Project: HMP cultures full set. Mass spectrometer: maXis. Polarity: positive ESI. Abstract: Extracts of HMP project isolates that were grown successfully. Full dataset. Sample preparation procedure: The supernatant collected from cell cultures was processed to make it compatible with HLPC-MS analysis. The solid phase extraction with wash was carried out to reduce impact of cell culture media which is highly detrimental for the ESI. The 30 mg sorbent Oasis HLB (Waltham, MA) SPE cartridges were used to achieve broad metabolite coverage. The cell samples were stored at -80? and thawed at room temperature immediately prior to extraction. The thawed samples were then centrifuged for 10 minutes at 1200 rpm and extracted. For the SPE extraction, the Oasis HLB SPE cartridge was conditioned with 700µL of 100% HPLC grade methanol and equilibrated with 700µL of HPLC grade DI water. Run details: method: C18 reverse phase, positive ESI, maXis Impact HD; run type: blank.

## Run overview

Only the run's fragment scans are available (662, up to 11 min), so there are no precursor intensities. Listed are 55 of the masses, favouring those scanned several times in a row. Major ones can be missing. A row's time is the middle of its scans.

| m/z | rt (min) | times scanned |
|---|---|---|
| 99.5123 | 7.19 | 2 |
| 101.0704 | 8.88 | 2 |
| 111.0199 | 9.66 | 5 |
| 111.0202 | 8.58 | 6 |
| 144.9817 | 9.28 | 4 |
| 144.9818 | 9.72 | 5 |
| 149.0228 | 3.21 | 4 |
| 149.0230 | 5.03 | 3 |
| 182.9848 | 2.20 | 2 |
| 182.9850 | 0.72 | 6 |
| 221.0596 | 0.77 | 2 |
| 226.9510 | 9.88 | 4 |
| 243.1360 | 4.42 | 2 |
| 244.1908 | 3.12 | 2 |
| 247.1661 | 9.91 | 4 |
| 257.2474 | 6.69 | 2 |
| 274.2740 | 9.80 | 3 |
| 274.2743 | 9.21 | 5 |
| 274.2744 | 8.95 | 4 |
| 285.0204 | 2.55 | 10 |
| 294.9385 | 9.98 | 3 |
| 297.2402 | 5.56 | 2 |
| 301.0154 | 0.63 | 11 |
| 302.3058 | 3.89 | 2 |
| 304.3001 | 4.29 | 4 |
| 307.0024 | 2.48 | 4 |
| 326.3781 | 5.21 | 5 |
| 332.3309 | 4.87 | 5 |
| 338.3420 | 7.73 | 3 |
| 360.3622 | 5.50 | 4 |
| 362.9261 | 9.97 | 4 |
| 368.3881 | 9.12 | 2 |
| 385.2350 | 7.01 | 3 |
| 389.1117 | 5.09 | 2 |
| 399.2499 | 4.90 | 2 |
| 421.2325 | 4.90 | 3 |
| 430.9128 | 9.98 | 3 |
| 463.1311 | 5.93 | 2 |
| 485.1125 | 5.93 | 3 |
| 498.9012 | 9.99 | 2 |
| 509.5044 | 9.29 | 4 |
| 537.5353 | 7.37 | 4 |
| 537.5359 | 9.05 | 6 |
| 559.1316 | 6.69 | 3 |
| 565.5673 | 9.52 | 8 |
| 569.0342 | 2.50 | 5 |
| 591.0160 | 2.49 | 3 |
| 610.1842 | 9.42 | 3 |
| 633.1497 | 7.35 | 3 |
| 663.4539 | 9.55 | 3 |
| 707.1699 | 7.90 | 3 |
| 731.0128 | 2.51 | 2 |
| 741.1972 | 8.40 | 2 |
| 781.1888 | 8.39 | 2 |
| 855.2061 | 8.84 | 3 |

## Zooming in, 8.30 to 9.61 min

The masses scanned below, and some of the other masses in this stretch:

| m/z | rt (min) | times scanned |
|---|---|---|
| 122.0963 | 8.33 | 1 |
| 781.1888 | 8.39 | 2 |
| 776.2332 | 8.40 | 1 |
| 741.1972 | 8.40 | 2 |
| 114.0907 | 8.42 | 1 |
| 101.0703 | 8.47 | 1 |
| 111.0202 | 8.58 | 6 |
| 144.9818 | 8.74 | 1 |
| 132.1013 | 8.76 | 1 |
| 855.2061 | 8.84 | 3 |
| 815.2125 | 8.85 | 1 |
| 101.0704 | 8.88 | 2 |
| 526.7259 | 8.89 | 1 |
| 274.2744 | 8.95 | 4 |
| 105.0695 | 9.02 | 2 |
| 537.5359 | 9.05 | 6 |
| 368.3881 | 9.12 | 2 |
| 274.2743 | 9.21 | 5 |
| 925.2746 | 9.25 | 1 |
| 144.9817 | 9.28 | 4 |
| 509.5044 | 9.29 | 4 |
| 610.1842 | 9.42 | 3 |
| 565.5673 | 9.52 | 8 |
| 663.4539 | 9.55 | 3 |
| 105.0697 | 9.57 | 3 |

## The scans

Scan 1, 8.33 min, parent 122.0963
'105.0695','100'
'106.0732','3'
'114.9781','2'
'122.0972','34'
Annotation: Ion formula C8H12N+; adduct and structure open.
Fragment ions: 105.0695: C8H9+ (NH3 lost); 122.0972: precursor

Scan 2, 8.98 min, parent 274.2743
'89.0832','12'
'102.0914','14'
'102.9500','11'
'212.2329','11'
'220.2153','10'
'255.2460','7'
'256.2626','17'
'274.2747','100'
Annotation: Ion formula C16H36NO2+; adduct and structure open.
Candidates, with the chance of each: Palmitic acid, CCCCCCCCCCCCCCCC(=O)O as [M+NH4]+ 26%; Lauryldiethanolamine, CCCCCCCCCCCCN(CCO)CCO as [M+H]+ 4%; other 70%
Fragment ions: 102.0914: C5H12NO+; 256.2626: C16H34NO+ (H2O lost); 274.2747: precursor

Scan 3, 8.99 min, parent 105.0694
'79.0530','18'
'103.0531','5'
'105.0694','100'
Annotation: Ion formula C8H9+; adduct and structure open.
Candidates for C8H10O [M+H-H2O]+, with the chance of each: 1-Phenylethanol, CC(O)c1ccccc1 25%; 1-ethenylcyclohexa-2,4-dien-1-ol, C=CC1(O)C=CC=CC1 4%; other 71%
Fragment ions: 79.0530: C6H7+ (C2H2 lost); 105.0694: precursor

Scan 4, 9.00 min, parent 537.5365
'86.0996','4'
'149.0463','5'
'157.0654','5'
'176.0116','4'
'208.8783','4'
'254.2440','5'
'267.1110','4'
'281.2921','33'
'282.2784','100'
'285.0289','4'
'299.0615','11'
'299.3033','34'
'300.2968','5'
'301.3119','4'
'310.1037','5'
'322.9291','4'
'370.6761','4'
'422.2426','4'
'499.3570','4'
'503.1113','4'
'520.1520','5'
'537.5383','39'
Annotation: Ion C34H69N2O2+, likely [M+H]+ of C34H68N2O2; structure open.
Candidates for C34H68N2O2 [M+H]+, with the chance of each: N-[2-(hexadecanoylamino)ethyl]hexadecanamide, CCCCCCCCCCCCCCCC(=O)NCCNC(=O)CCCCCCCCCCCCCCC 40%; 2-hexyl-N-[2-(2-hexyldecanoylamino)ethyl]decanamide, CCCCCCCCC(CCCCCC)C(=O)NCCNC(=O)C(CCCCCC)CCCCCCCC 4%; other 56%
Fragment ions: 281.2921: C18H37N2+; 282.2784: C18H36NO+; 299.3033: C18H39N2O+; 537.5383: precursor

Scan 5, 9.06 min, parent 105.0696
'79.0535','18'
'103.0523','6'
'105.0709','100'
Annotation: Ion formula C8H9+; adduct and structure open.
Candidates for C8H10O [M+H-H2O]+, with the chance of each: 1-Phenylethanol, CC(O)c1ccccc1 25%; 1-ethenylcyclohexa-2,4-dien-1-ol, C=CC1(O)C=CC=CC1 4%; other 71%
Fragment ions: 79.0535: C6H7+ (C2H2 lost)

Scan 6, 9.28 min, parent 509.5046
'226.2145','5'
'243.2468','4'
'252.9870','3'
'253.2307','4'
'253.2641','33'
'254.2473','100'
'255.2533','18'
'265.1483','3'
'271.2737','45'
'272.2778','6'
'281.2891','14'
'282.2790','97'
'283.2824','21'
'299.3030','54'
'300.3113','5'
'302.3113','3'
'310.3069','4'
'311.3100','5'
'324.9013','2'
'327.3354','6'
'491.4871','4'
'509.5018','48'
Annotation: Ion C32H65N2O2+, likely [M+H]+ of C32H64N2O2; structure open.
Candidates for C32H64N2O2 [M+H]+, with the chance of each: N-[2-(tetradecanoylamino)ethyl]hexadecanamide, CCCCCCCCCCCCCCCC(=O)NCCNC(=O)CCCCCCCCCCCCC 50%; other 50%
Fragment ions: 226.2145: C14H28NO+; 253.2641: C16H33N2+; 254.2473: C16H32NO+; 271.2737: C16H35N2O+; 282.2790: C18H36NO+; 299.3030: C18H39N2O+; 327.3354: C20H43N2O+; 509.5018: precursor

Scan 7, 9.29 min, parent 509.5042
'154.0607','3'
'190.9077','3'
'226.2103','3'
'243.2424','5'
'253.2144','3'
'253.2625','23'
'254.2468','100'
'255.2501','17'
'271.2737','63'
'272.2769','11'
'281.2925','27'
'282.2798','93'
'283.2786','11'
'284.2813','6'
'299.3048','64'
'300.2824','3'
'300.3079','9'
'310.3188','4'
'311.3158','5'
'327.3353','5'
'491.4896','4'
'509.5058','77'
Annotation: Ion C32H65N2O2+, likely [M+H]+ of C32H64N2O2; structure open.
Candidates for C32H64N2O2 [M+H]+, with the chance of each: N-[2-(tetradecanoylamino)ethyl]hexadecanamide, CCCCCCCCCCCCCCCC(=O)NCCNC(=O)CCCCCCCCCCCCC 50%; other 50%
Fragment ions: 243.2424: C14H31N2O+; 253.2625: C16H33N2+; 254.2468: C16H32NO+; 271.2737: C16H35N2O+; 281.2925: C18H37N2+; 282.2798: C18H36NO+; 299.3048: C18H39N2O+; 327.3353: C20H43N2O+; 509.5058: precursor

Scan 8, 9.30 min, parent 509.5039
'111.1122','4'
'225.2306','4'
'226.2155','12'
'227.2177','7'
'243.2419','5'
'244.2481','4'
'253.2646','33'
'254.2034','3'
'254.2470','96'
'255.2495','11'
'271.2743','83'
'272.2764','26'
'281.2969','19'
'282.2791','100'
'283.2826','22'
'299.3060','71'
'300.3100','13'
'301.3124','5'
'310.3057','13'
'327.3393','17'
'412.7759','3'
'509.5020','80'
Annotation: Ion C32H65N2O2+, likely [M+H]+ of C32H64N2O2; structure open.
Candidates for C32H64N2O2 [M+H]+, with the chance of each: N-[2-(tetradecanoylamino)ethyl]hexadecanamide, CCCCCCCCCCCCCCCC(=O)NCCNC(=O)CCCCCCCCCCCCC 50%; other 50%
Fragment ions: 225.2306: C14H29N2+; 226.2155: C14H28NO+; 243.2419: C14H31N2O+; 253.2646: C16H33N2+; 254.2470: C16H32NO+; 271.2743: C16H35N2O+; 282.2791: C18H36NO+; 299.3060: C18H39N2O+; 509.5020: precursor

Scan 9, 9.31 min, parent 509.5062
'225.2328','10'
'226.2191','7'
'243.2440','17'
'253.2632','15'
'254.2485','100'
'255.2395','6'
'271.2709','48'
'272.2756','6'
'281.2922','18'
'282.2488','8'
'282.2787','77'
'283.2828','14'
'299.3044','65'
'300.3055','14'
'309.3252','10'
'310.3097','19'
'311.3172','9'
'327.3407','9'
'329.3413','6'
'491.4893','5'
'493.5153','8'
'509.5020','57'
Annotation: Ion C32H65N2O2+, likely [M+H]+ of C32H64N2O2; structure open.
Candidates for C32H64N2O2 [M+H]+, with the chance of each: N-[2-(tetradecanoylamino)ethyl]hexadecanamide, CCCCCCCCCCCCCCCC(=O)NCCNC(=O)CCCCCCCCCCCCC 50%; other 50%
Fragment ions: 225.2328: C14H29N2+; 243.2440: C14H31N2O+; 253.2632: C16H33N2+; 254.2485: C16H32NO+; 281.2922: C18H37N2+; 282.2787: C18H36NO+; 299.3044: C18H39N2O+; 309.3252: C20H41N2+; 310.3097: C20H40NO+; 329.3413: C21H45O2+; 491.4893: C32H63N2O+ (H2O lost); 509.5020: precursor

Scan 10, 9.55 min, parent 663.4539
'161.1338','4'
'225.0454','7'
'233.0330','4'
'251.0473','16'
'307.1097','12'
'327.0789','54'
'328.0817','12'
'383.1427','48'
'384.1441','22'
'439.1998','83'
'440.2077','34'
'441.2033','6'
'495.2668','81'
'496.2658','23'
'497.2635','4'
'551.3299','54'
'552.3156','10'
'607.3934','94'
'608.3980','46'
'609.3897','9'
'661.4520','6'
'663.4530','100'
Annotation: C42H63O4P, [M+H]+: Tris(2,4-di-tert-butylphenyl)phosphate or an isomer (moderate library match). CC(C)(C)c1ccc(OP(=O)(Oc2ccc(C(C)(C)C)cc2C(C)(C)C)Oc2ccc(C(C)(C)C)cc2C(C)(C)C)c(C(C)(C)C)c1.
Fragment ions: 439.1998: C26H32O4P+; 440.2077: C26H33O4P+•; 495.2668: C30H40O4P+; 551.3299: C34H48O4P+; 607.3934: C38H56O4P+ (C4H8 lost); 663.4530: precursor

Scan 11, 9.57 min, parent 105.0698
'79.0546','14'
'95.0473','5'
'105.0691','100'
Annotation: Ion formula C8H9+; adduct and structure open.
Fragment ions: 79.0546: C6H7+ (C2H2 lost); 105.0691: precursor

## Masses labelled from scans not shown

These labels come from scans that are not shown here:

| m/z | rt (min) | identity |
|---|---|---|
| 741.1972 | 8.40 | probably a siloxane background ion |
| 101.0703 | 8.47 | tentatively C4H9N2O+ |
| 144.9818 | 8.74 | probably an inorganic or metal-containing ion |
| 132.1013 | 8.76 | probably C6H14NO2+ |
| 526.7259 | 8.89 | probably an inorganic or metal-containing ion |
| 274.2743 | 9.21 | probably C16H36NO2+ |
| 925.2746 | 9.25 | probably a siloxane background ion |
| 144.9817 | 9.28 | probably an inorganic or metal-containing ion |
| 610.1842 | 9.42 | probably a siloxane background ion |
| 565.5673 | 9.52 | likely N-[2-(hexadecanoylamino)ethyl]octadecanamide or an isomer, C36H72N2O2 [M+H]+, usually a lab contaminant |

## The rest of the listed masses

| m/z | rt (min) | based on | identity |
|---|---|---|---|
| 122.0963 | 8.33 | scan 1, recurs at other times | C8H12N+ (perhaps background, or a peak's tail) |
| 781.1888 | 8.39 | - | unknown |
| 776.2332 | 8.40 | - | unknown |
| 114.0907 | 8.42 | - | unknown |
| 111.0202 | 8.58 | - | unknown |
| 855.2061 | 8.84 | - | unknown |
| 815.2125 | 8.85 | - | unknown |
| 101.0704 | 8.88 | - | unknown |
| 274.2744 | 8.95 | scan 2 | C16H36NO2+ |
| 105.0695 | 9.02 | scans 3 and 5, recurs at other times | C8H9+ (perhaps background, or a peak's tail) |
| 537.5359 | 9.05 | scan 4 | probably C34H68N2O2 [M+H]+ |
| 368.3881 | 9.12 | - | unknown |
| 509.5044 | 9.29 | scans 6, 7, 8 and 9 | probably C32H64N2O2 [M+H]+ |
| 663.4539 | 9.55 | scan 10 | tentatively Tris(2,4-di-tert-butylphenyl)phosphate or an isomer, C42H63O4P [M+H]+, usually a lab contaminant |
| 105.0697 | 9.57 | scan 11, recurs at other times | C8H9+ (perhaps background, or a peak's tail) |